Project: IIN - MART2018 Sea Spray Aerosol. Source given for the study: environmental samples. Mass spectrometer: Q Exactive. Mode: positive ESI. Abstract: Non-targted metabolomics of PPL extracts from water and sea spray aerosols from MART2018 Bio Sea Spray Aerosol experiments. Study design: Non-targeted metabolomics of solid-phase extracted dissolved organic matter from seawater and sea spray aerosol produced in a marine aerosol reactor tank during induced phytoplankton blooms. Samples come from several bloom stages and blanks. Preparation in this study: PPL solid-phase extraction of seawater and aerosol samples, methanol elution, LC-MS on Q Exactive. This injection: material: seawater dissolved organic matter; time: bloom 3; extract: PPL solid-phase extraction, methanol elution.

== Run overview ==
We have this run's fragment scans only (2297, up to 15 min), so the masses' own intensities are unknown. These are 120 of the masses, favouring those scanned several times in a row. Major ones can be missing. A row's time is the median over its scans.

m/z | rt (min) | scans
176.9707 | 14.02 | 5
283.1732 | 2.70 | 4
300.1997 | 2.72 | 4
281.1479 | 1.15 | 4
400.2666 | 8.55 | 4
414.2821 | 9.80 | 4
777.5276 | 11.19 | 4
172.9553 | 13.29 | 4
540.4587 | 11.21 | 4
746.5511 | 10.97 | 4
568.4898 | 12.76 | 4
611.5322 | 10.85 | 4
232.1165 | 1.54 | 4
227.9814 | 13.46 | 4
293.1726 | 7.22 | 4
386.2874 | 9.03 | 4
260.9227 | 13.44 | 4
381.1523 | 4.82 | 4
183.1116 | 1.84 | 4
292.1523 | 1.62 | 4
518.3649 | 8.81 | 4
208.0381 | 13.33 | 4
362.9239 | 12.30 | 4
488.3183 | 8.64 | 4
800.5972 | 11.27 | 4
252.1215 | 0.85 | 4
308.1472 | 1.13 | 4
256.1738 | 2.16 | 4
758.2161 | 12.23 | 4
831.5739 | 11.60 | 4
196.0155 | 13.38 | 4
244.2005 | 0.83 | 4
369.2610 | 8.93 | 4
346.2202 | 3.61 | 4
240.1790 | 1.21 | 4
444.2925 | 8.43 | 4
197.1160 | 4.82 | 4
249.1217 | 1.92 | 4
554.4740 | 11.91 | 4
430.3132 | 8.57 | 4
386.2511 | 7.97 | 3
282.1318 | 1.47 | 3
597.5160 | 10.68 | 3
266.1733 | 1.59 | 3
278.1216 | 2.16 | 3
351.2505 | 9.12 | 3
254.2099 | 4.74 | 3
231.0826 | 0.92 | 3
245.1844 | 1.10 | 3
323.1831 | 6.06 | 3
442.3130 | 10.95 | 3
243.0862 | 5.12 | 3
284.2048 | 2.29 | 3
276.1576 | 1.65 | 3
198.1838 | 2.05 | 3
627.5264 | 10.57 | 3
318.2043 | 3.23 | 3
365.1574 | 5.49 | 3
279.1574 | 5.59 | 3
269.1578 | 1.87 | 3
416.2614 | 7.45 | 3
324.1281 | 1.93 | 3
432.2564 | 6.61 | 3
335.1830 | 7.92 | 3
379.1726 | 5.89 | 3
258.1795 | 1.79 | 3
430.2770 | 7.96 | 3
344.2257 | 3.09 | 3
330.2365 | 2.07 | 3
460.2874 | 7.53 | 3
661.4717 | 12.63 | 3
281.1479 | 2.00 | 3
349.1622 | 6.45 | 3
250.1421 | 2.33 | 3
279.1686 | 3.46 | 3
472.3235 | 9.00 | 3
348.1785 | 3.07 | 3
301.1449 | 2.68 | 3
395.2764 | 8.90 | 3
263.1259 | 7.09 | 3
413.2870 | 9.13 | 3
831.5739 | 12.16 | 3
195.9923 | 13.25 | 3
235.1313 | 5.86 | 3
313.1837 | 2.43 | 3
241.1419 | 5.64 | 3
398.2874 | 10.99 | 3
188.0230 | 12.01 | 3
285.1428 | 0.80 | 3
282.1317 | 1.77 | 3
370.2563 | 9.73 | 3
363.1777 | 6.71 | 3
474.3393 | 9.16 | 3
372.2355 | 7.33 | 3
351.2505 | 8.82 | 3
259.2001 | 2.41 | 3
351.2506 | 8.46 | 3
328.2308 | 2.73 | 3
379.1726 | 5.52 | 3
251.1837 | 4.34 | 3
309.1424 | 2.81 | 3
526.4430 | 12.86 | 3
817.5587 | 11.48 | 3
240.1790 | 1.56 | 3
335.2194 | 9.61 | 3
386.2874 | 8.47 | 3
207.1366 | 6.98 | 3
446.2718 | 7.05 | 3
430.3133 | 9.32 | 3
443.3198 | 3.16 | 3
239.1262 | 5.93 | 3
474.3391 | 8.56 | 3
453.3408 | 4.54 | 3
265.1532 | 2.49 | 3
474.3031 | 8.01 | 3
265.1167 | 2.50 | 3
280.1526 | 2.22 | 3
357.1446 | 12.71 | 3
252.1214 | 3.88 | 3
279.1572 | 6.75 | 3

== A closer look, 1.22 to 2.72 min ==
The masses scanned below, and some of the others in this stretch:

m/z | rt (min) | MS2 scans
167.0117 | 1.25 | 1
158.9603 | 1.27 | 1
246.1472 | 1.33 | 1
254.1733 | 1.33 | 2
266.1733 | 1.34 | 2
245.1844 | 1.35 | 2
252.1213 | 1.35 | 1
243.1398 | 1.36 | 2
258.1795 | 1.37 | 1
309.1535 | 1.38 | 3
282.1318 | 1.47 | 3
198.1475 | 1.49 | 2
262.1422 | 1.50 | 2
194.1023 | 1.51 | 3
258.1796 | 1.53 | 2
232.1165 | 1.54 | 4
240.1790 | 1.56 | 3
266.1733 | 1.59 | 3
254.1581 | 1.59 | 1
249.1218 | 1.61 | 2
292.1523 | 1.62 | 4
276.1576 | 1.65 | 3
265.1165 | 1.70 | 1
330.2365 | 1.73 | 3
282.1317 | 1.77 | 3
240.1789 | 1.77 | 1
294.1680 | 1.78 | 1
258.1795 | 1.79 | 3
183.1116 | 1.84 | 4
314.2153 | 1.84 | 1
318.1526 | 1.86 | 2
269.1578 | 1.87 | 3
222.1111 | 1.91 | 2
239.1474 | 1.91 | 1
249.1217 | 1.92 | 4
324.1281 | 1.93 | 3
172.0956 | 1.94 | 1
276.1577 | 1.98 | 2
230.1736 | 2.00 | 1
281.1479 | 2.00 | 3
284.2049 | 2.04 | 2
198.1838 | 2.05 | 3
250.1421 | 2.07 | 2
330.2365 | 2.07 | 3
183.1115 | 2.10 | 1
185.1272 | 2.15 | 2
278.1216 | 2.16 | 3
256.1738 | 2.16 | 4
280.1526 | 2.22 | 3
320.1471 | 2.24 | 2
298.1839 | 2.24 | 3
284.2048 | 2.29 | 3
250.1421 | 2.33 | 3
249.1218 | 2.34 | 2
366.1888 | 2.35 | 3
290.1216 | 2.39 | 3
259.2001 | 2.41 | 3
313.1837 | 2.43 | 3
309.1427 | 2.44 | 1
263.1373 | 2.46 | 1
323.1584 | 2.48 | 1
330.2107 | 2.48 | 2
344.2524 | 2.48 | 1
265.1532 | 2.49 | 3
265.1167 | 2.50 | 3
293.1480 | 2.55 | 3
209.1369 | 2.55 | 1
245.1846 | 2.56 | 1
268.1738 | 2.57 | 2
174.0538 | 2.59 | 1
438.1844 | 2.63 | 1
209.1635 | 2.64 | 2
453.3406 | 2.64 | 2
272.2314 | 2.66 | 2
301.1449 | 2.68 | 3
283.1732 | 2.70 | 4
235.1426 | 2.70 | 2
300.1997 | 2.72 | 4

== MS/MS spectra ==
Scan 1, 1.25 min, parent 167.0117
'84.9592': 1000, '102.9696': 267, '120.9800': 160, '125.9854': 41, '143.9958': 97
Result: Likely inorganic or metal-containing ion. (p = 0.80)

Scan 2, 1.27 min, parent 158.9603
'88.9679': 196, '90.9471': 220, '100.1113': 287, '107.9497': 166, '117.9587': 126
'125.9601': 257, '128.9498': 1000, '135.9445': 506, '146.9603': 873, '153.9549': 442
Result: Likely inorganic or metal-containing ion. (p = 0.80)

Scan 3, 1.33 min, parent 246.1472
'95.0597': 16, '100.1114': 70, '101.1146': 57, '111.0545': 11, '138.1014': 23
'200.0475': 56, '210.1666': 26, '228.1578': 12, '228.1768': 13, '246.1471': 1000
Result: Ion formula probably C15H20NO2+. This scan alone may not settle the call.

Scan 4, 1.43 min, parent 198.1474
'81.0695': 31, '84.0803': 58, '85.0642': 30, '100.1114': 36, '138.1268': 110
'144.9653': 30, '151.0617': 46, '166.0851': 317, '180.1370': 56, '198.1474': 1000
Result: Ion formula C11H20NO2+; adduct and structure open.

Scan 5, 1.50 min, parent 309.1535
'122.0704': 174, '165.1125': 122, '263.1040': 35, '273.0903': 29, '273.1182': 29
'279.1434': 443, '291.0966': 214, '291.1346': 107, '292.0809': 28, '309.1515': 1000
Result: Neutral losses: CH2O to 279.1434. Small ions: 165.1125 C8H13N4+, 122.0704 C6H8N3+.

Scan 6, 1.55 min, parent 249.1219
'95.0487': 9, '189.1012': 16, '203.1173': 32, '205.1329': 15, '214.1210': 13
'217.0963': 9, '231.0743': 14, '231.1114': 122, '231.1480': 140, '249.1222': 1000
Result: Ion formula C13H17N2O3+; adduct and structure open. (p = 0.92).
Fragment ions: 249.1222 C13H17N2O3+ (precursor); 231.1114 C13H15N2O2+ loss of H2O; 217.0963 C12H13N2O2+ loss of CH4O; 205.1329 C12H17N2O+ loss of CO2; 203.1173 C12H15N2O+ loss of CH2O2; 189.1012 C11H13N2O+ loss of C2H4O2; 95.0487 C6H7O+ loss of C7H10N2O2

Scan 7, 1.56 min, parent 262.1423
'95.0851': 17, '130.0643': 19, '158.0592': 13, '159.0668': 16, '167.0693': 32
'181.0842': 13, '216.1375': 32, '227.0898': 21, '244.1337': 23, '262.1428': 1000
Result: Likely formula C15H19NO3 ([M+H]+, ion C15H20NO3+). (p = 0.88).
Fragment ions: 262.1428 C15H20NO3+ (precursor); 216.1375 C14H18NO+ loss of CH2O2; 181.0842 C10H13O3+ loss of C5H7N; 167.0693 C9H11O3+ loss of C6H9N; 159.0668 C10H9NO+•; 158.0592 C10H8NO+ loss of C5H12O2; 130.0643 C9H8N+ loss of C6H12O3; 95.0851 C7H11+ loss of C8H9NO3

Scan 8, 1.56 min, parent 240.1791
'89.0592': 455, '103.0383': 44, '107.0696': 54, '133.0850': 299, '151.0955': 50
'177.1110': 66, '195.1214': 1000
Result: Likely 3,6,9,12-Tetraoxatetradecan-1-ol, CCOCCOCCOCCOCCO (C10H22O5, [M+NH4]+). (p = 0.73). Class: Organooxygen compounds.
Possible structures for C10H22O5 [M+NH4]+ (probability): 3,6,9,12-Tetraoxatetradecan-1-ol, CCOCCOCCOCCOCCO: 0.73; not listed: 0.27
Fragment ions: 195.1214 C8H19O5+ loss of C2H7N; 177.1110 C8H17O4+; 151.0955 C6H15O4+ from *OCCOCCOCCO; 107.0696 C4H11O3+ from *OCCOCCO; 103.0383 C4H7O3+; 89.0592 C4H9O2+

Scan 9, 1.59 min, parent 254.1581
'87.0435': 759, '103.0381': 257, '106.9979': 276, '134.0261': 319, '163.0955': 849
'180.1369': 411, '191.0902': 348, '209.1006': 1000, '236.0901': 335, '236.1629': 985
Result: Likely formula C10H20O6 ([M+NH4]+, ion C10H24NO6+). (p = 0.75).
Fragment ions: 209.1006 C8H17O6+ loss of C2H7N; 191.0902 C8H15O5+; 163.0955 C7H15O4+ loss of C3H9NO2; 103.0381 C4H7O3+; 87.0435 C4H7O2+

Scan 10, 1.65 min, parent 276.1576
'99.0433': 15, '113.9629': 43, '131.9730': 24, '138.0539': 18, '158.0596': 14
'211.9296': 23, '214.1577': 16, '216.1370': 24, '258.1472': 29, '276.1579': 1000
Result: Ion formula probably C16H22NO3+. (p = 0.72).
Fragment ions: 276.1579 C16H22NO3+ (precursor); 258.1472 C16H20NO2+ loss of H2O; 216.1370 C14H18NO+ loss of C2H4O2; 214.1577 C15H20N+ loss of CH2O3; 158.0596 C10H8NO+ loss of C6H14O2; 138.0539 C7H8NO2+ loss of C9H14O; 99.0433 C5H7O2+ loss of C11H15NO

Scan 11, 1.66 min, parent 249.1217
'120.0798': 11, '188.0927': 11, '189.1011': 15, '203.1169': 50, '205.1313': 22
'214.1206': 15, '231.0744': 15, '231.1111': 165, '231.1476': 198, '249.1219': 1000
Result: Ion formula C13H17N2O3+; adduct and structure open. (p = 0.92).
Fragment ions: 249.1219 C13H17N2O3+ (precursor); 231.1111 C13H15N2O2+ loss of H2O; 205.1313 C12H17N2O+ loss of CO2; 203.1169 C12H15N2O+ loss of CH2O2; 189.1011 C11H13N2O+ loss of C2H4O2; 120.0798 C8H10N+ loss of C5H7NO3

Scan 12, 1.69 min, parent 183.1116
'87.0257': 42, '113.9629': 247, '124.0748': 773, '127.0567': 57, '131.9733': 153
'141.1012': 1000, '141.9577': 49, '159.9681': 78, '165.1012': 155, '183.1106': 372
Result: Likely formula C9H14N2O2 ([M+H]+, ion C9H15N2O2+). (p = 0.77).
Fragment ions: 183.1106 C9H15N2O2+ (precursor); 165.1012 C9H13N2O+ loss of H2O; 141.1012 C7H13N2O+ loss of C2H2O; 124.0748 C7H10NO+ loss of C2H5NO

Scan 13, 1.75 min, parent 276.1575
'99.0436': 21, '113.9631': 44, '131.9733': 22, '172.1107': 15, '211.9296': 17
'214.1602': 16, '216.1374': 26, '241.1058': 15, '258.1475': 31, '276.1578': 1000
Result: Ion formula probably C16H22NO3+. (p = 0.72).
Fragment ions: 276.1578 C16H22NO3+ (precursor); 258.1475 C16H20NO2+ loss of H2O; 216.1374 C14H18NO+ loss of C2H4O2; 172.1107 C12H14N+ loss of C4H8O3; 99.0436 C5H7O2+ loss of C11H15NO

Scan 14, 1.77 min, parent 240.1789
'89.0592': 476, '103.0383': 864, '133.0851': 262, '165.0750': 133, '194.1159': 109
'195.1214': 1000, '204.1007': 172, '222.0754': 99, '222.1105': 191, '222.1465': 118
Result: Likely formula C10H22O5 ([M+NH4]+, ion C10H26NO5+). (p = 0.79).
Fragment ions: 195.1214 C8H19O5+ loss of C2H7N; 103.0383 C4H7O3+; 89.0592 C4H9O2+

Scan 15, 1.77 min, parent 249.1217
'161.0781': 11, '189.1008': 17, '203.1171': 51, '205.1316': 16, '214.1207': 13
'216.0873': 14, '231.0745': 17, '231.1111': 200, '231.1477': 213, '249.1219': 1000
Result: Ion formula C13H17N2O3+; adduct and structure open. (p = 0.92).
Fragment ions: 249.1219 C13H17N2O3+ (precursor); 231.1111 C13H15N2O2+ loss of H2O; 205.1316 C12H17N2O+ loss of CO2; 203.1171 C12H15N2O+ loss of CH2O2; 189.1008 C11H13N2O+ loss of C2H4O2

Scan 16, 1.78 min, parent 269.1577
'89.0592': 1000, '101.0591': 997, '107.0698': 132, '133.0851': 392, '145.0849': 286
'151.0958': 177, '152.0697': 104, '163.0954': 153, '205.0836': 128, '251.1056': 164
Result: Ranked ion formulas (unconfirmed): C11H25O7+ 0.65. If right, neutral C11H24O7, [M+H]+. If C11H25O7+: fragment formulas: 163.0954 C7H15O4+, 151.0958 C6H15O4+, 145.0849 C7H13O3+, 133.0851 C6H13O3+, 107.0698 C4H11O3+, 101.0591 C5H9O2+, 89.0592 C4H9O2+.

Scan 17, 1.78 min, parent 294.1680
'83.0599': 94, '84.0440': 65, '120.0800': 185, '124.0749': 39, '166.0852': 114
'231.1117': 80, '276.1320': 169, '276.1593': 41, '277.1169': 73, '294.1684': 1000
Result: Ion formula probably C16H24NO4+.

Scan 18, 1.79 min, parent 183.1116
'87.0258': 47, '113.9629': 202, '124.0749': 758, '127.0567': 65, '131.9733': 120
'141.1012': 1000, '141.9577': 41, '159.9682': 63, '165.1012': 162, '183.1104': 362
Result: Likely formula C9H14N2O2 ([M+H]+, ion C9H15N2O2+). (p = 0.77).
Fragment ions: 183.1104 C9H15N2O2+ (precursor); 165.1012 C9H13N2O+ loss of H2O; 141.1012 C7H13N2O+ loss of C2H2O; 124.0749 C7H10NO+ loss of C2H5NO

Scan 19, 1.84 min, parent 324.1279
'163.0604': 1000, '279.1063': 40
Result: Likely formula C13H17N5O5 ([M+H]+, ion C13H18N5O5+). (p = 0.87).
Fragment ions: 279.1063 C12H15N4O4+ loss of CH3NO; 163.0604 C7H7N4O+ loss of C6H11NO4

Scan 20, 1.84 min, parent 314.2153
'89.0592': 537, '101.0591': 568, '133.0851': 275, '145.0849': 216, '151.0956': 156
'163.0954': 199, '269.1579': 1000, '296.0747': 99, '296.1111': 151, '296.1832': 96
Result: Ion formula probably C13H32NO7+. (p = 0.56).
Fragment ions: 269.1579 C11H25O7+ loss of C2H7N; 163.0954 C7H15O4+; 151.0956 C6H15O4+ loss of C7H17NO3; 145.0849 C7H13O3+; 133.0851 C6H13O3+; 101.0591 C5H9O2+; 89.0592 C4H9O2+

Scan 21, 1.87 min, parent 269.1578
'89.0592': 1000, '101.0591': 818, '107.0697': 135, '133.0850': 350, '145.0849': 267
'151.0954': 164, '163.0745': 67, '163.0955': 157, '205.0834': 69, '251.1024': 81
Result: Ranked ion formulas (unconfirmed): C11H25O7+ 0.76. If right, neutral C11H24O7, [M+H]+. If C11H25O7+: fragments: 163.0955 C7H15O4+, 151.0954 C6H15O4+, 145.0849 C7H13O3+, 133.0850 C6H13O3+, 107.0697 C4H11O3+, 101.0591 C5H9O2+, 89.0592 C4H9O2+.

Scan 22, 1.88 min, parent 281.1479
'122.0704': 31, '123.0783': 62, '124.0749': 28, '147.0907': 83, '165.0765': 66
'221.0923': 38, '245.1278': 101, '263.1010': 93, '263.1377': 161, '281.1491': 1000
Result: Neutral losses: H2O to 263.1377, 2 H2O to 245.1278. Small ions: 147.0907 C9H11N2+, 124.0749 C7H10NO+, 122.0704 C6H8N3+.

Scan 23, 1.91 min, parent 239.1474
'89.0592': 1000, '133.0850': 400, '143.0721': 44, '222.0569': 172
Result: Likely pentaethylene glycol, OCCOCCOCCOCCOCCO (C10H22O6, [M+H]+). (p = 0.82).
Possible structures for C10H22O6 [M+H]+ (probability): pentaethylene glycol, OCCOCCOCCOCCOCCO: 0.82; not listed: 0.18
Fragment ions: 133.0850 C6H13O3+ from *CCOCCOCCO; 89.0592 C4H9O2+ from *CCOCCO

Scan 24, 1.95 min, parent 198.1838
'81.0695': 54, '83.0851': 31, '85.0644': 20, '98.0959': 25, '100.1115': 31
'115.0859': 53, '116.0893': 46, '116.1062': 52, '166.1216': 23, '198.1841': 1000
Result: Likely formula C12H23NO ([M+H]+, ion C12H24NO+).

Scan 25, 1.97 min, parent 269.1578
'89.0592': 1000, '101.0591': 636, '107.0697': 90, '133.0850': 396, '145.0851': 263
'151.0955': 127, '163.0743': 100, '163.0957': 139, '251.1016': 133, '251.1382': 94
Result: Ranked ion formulas (unconfirmed): C11H25O7+ 0.66. If right, neutral C11H24O7, [M+H]+. If C11H25O7+: fragments: 163.0957 C7H15O4+, 151.0955 C6H15O4+, 145.0851 C7H13O3+, 133.0850 C6H13O3+, 107.0697 C4H11O3+, 101.0591 C5H9O2+, 89.0592 C4H9O2+.

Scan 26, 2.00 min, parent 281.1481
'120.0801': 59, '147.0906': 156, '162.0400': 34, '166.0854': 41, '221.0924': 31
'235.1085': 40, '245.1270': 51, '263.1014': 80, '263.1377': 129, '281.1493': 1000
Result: Ion formula probably C14H21N2O4+. (p = 0.56).
Fragment ions: 281.1493 C14H21N2O4+ (precursor); 263.1377 C14H19N2O3+ loss of H2O; 245.1270 C14H17N2O2+ loss of 2 H2O; 166.0854 C9H12NO2+ loss of C5H9NO2; 147.0906 C9H11N2+ loss of C5H10O4; 120.0801 C8H10N+ loss of C6H11NO4

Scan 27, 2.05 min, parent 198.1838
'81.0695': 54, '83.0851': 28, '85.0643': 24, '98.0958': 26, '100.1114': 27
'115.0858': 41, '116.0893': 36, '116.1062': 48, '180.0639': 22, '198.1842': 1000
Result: Likely formula C12H23NO ([M+H]+, ion C12H24NO+).

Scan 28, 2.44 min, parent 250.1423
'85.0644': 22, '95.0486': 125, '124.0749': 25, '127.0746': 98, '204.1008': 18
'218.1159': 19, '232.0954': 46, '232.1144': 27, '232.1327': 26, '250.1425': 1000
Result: Ion formula C14H20NO3+; adduct and structure open. (p = 0.99).
Fragment ions: 250.1425 C14H20NO3+ (precursor); 218.1159 C13H16NO2+ loss of CH4O; 204.1008 C12H14NO2+ loss of C2H6O; 127.0746 C7H11O2+ loss of C7H9NO; 124.0749 C7H10NO+ loss of C7H10O2; 95.0486 C6H7O+ loss of C8H13NO2; 85.0644 C5H9O+ loss of C9H11NO2

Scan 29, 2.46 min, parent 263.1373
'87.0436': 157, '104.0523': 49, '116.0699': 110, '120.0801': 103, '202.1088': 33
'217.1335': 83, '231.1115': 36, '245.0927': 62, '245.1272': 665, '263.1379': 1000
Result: Ion formula C14H19N2O3+; adduct and structure open. (p = 1.00).
Fragment ions: 263.1379 C14H19N2O3+ (precursor); 245.1272 C14H17N2O2+ loss of H2O; 231.1115 C13H15N2O2+ loss of CH4O; 120.0801 C8H10N+ loss of C6H9NO3; 116.0699 C5H10NO2+ loss of C9H9NO; 87.0436 C4H7O2+ loss of C10H12N2O

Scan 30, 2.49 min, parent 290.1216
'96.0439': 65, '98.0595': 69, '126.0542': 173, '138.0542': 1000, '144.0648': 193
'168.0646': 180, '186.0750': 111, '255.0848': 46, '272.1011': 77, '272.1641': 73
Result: Ion formula C12H20NO7+; adduct and structure open. (p = 1.00).
Fragment ions: 255.0848 C12H15O6+ loss of H2O + NH3; 186.0750 C8H12NO4+ loss of C4H8O3; 168.0646 C8H10NO3+ loss of C4H10O4; 144.0648 C6H10NO3+ loss of C6H10O4; 138.0542 C7H8NO2+ loss of C5H12O5; 126.0542 C6H8NO2+ loss of C6H12O5; 98.0595 C5H8NO+ loss of C7H12O6; 96.0439 C5H6NO+ loss of C7H14O6

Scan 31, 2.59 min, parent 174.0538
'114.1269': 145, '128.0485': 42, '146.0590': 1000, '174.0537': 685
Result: Ion formula C10H8NO2+; adduct and structure open. May be an in-source fragment. (p = 1.00).
Fragment ions: 174.0537 C10H8NO2+ (precursor); 146.0590 C9H8NO+ loss of CO; 128.0485 C9H6N+ loss of CH2O2

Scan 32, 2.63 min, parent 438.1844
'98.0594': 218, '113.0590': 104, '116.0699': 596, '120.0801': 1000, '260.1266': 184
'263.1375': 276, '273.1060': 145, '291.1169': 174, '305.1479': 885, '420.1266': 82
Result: Likely formula C20H27N3O8 ([M+H]+, ion C20H28N3O8+). (p = 0.99). Class: Peptidomimetics.
Fragment ions: 305.1479 C16H21N2O4+ loss of C4H7NO4; 291.1169 C11H19N2O7+ loss of C9H9NO; 273.1060 C11H17N2O6+ loss of C9H11NO2; 263.1375 C14H19N2O3+ loss of C6H9NO5; 260.1266 C15H18NO3+ loss of C5H10N2O5; 120.0801 C8H10N+; 116.0699 C5H10NO2+; 113.0590 C6H9O2+; 98.0594 C5H8NO+

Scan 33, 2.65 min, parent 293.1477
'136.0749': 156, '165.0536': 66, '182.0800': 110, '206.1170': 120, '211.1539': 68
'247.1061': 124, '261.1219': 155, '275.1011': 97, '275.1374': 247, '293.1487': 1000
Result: Ion formula C15H21N2O4+; adduct and structure open. (p = 0.98).
Fragment ions: 293.1487 C15H21N2O4+ (precursor); 275.1374 C15H19N2O3+ loss of H2O; 261.1219 C14H17N2O3+ loss of CH4O; 247.1061 C13H15N2O3+ loss of C2H6O; 206.1170 C12H16NO2+ loss of C3H5NO2; 182.0800 C9H12NO3+ loss of C6H9NO; 165.0536 C9H9O3+ loss of C6H12N2O; 136.0749 C8H10NO+ loss of C7H11NO3

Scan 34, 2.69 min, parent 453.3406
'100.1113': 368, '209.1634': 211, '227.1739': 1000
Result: Ion formula C24H45N4O4+; adduct and structure open. (p = 0.91).
Fragment ions: 227.1739 C12H23N2O2+; 209.1634 C12H21N2O+; 100.1113 C6H14N+

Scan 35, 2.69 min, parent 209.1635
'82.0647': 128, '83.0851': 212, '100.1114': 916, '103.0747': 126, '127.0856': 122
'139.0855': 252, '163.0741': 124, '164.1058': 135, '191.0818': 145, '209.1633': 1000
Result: Ion formula C12H21N2O+; adduct and structure open. (p = 0.96).
Fragment ions: 209.1633 C12H21N2O+ (precursor); 164.1058 C10H14NO+ loss of C2H7N; 139.0855 C7H11N2O+ loss of C5H10; 127.0856 C6H11N2O+ loss of C6H10; 100.1114 C6H14N+ loss of C6H7NO; 83.0851 C6H11+ loss of C6H10N2O; 82.0647 C5H8N+ loss of C7H13NO

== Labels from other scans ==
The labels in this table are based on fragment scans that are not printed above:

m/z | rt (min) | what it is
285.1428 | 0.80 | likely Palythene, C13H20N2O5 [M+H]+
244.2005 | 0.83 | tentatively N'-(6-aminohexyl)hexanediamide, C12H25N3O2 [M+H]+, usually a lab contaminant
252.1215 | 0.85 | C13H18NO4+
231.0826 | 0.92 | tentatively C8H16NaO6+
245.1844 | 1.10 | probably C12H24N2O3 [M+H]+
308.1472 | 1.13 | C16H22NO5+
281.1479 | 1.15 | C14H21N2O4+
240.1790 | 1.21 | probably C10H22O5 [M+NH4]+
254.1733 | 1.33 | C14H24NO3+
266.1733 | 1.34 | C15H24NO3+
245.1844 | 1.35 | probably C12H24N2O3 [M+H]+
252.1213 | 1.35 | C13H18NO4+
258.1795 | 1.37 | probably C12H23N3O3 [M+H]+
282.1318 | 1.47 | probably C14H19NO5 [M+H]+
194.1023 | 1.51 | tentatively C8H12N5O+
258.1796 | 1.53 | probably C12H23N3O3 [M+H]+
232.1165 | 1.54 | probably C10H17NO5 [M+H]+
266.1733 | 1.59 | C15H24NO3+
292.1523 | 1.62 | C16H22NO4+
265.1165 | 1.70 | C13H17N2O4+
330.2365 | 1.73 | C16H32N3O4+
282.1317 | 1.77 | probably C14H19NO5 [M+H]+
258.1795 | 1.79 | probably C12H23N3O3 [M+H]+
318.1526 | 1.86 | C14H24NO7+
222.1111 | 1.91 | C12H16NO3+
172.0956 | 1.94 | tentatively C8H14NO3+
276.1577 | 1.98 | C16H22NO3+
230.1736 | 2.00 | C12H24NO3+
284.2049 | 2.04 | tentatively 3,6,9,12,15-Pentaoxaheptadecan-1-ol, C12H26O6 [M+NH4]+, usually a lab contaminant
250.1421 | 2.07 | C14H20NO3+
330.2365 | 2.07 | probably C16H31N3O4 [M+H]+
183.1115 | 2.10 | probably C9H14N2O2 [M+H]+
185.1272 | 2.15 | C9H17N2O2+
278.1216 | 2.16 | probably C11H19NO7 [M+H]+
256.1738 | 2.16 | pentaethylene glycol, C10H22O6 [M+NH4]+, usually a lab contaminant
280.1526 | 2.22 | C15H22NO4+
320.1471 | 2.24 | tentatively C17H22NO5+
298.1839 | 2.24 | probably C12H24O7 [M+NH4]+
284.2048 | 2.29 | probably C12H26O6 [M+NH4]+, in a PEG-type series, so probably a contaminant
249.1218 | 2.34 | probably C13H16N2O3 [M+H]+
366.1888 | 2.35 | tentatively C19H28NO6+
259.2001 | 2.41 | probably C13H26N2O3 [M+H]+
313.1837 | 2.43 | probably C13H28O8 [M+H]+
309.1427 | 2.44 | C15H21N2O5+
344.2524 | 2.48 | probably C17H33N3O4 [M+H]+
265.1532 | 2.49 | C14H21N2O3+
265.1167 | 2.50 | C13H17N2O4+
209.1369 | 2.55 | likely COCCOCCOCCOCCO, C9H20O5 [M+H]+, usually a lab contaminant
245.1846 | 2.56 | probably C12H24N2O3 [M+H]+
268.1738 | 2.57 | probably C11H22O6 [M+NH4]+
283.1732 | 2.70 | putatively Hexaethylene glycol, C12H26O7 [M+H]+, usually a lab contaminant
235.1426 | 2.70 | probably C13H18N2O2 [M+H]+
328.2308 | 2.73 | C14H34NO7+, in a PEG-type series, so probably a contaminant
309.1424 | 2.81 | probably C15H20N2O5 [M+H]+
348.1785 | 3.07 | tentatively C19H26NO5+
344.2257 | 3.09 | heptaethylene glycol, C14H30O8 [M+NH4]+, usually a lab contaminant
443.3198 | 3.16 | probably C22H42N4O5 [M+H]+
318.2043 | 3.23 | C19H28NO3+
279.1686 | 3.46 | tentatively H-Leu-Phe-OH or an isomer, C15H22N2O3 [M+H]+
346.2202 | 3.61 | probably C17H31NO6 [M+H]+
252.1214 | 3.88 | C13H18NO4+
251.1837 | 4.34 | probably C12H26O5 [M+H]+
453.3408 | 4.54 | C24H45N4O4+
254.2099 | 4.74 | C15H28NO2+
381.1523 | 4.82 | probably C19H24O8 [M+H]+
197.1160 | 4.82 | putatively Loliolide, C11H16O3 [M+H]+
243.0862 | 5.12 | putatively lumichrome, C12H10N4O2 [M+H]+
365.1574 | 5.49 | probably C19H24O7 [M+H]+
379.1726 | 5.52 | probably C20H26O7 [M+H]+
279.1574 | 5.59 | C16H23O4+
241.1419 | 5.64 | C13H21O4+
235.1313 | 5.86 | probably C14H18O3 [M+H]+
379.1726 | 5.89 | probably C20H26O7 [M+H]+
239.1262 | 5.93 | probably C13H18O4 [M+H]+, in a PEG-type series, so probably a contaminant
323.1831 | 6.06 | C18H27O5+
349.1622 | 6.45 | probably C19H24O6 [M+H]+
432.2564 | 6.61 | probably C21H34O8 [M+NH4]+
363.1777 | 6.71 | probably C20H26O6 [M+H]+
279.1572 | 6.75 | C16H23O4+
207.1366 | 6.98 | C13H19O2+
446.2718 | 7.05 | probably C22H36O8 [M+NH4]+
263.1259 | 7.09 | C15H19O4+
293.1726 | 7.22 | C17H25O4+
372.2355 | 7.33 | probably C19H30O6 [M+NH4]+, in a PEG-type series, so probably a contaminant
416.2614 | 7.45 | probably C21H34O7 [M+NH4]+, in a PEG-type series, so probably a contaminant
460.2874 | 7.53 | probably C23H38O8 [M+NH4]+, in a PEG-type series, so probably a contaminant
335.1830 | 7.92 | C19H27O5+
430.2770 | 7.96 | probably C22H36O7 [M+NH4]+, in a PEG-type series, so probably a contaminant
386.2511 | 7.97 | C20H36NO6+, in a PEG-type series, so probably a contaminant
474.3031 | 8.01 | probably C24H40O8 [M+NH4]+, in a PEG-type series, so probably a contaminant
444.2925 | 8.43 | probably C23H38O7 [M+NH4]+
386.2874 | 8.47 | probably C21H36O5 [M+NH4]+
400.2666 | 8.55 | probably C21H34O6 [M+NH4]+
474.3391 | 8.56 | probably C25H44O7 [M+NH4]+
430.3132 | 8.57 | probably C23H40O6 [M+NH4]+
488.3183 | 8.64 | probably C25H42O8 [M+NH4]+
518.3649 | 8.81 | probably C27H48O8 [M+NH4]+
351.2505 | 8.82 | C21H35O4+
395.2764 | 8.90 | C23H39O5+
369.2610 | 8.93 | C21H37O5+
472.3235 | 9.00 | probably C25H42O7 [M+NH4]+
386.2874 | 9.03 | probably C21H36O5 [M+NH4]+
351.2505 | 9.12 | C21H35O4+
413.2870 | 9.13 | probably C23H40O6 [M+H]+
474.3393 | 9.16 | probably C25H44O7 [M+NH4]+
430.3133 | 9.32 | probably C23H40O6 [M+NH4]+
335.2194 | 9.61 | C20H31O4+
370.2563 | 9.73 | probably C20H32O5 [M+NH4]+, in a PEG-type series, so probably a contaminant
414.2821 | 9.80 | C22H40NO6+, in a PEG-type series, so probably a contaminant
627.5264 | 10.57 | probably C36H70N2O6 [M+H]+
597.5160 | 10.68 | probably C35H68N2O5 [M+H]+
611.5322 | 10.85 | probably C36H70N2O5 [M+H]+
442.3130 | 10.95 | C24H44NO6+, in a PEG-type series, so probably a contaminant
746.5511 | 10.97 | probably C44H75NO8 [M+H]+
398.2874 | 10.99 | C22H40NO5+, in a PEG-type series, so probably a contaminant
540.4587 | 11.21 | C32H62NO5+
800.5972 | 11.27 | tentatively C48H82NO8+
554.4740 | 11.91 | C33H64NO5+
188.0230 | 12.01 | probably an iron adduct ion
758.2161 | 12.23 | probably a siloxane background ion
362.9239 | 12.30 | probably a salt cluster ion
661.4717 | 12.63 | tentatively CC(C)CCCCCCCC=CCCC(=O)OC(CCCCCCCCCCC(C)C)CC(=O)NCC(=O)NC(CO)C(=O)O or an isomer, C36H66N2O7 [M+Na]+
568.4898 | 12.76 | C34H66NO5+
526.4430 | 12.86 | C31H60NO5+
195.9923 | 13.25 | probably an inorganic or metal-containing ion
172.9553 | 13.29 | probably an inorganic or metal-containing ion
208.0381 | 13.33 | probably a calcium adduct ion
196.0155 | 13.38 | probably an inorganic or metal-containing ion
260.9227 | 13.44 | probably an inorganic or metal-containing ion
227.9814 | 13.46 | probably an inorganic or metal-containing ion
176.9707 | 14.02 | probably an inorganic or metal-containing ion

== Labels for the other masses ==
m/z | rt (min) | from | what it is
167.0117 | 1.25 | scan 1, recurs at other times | probably an inorganic or metal-containing ion (perhaps background, or a peak's tail)
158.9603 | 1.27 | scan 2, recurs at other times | probably an inorganic or metal-containing ion (perhaps background, or a peak's tail)
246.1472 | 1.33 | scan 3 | tentatively C15H20NO2+
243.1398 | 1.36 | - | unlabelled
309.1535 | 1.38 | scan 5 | unlabelled
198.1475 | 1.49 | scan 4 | probably C11H20NO2+
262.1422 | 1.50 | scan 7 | probably C15H19NO3 [M+H]+
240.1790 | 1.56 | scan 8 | likely 3,6,9,12-Tetraoxatetradecan-1-ol, C10H22O5 [M+NH4]+, usually a lab contaminant
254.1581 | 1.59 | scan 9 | probably C10H20O6 [M+NH4]+
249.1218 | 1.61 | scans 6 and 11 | C13H17N2O3+
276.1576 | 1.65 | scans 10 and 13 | tentatively C16H22NO3+
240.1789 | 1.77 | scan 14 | probably C10H22O5 [M+NH4]+, in a PEG-type series, so probably a contaminant
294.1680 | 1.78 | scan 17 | tentatively C16H24NO4+
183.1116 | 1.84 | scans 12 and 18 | probably C9H14N2O2 [M+H]+
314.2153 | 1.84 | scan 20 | tentatively C13H32NO7+
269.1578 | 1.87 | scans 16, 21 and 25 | unlabelled
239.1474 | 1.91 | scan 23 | likely pentaethylene glycol, C10H22O6 [M+H]+, usually a lab contaminant
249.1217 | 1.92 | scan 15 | C13H17N2O3+
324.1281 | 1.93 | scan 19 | probably C13H17N5O5 [M+H]+
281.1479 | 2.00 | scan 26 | tentatively C14H21N2O4+
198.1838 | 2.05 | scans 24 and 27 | probably C12H23NO [M+H]+
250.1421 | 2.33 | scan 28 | C14H20NO3+
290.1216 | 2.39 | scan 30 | C12H20NO7+
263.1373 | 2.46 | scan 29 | C14H19N2O3+
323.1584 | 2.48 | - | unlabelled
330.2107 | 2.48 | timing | probably [M+NH4]+ of the molecule that gives 313.1837 (C13H28O8)
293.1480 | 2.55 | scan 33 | C15H21N2O4+
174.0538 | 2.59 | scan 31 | C10H8NO2+
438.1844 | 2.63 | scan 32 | probably C20H27N3O8 [M+H]+
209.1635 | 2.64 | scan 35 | C12H21N2O+
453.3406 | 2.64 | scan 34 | C24H45N4O4+
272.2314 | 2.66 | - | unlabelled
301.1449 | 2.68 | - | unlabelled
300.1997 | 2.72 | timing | probably [M+NH4]+ of the molecule that gives 283.1732 (putatively Hexaethylene glycol), usually a lab contaminant
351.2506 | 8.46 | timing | probably [M+H-H2O]+ of the molecule that gives 386.2874 (C21H36O5)
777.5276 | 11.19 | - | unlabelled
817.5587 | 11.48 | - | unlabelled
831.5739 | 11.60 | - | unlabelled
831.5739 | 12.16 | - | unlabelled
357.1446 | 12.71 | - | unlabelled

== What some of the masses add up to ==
- At 2.43 min, 2 masses probably come from one molecule, C13H28O8: 313.1837 [M+H]+ and 330.2107 [M+NH4]+.
- At 2.70 min, 2 masses probably come from one molecule, putatively Hexaethylene glycol (C12H26O7), usually a lab contaminant: 283.1732 [M+H]+ and 300.1997 [M+NH4]+.
- At 8.47 min, 2 masses probably come from one molecule, C21H36O5: 386.2874 [M+NH4]+ and 351.2506 [M+H-H2O]+.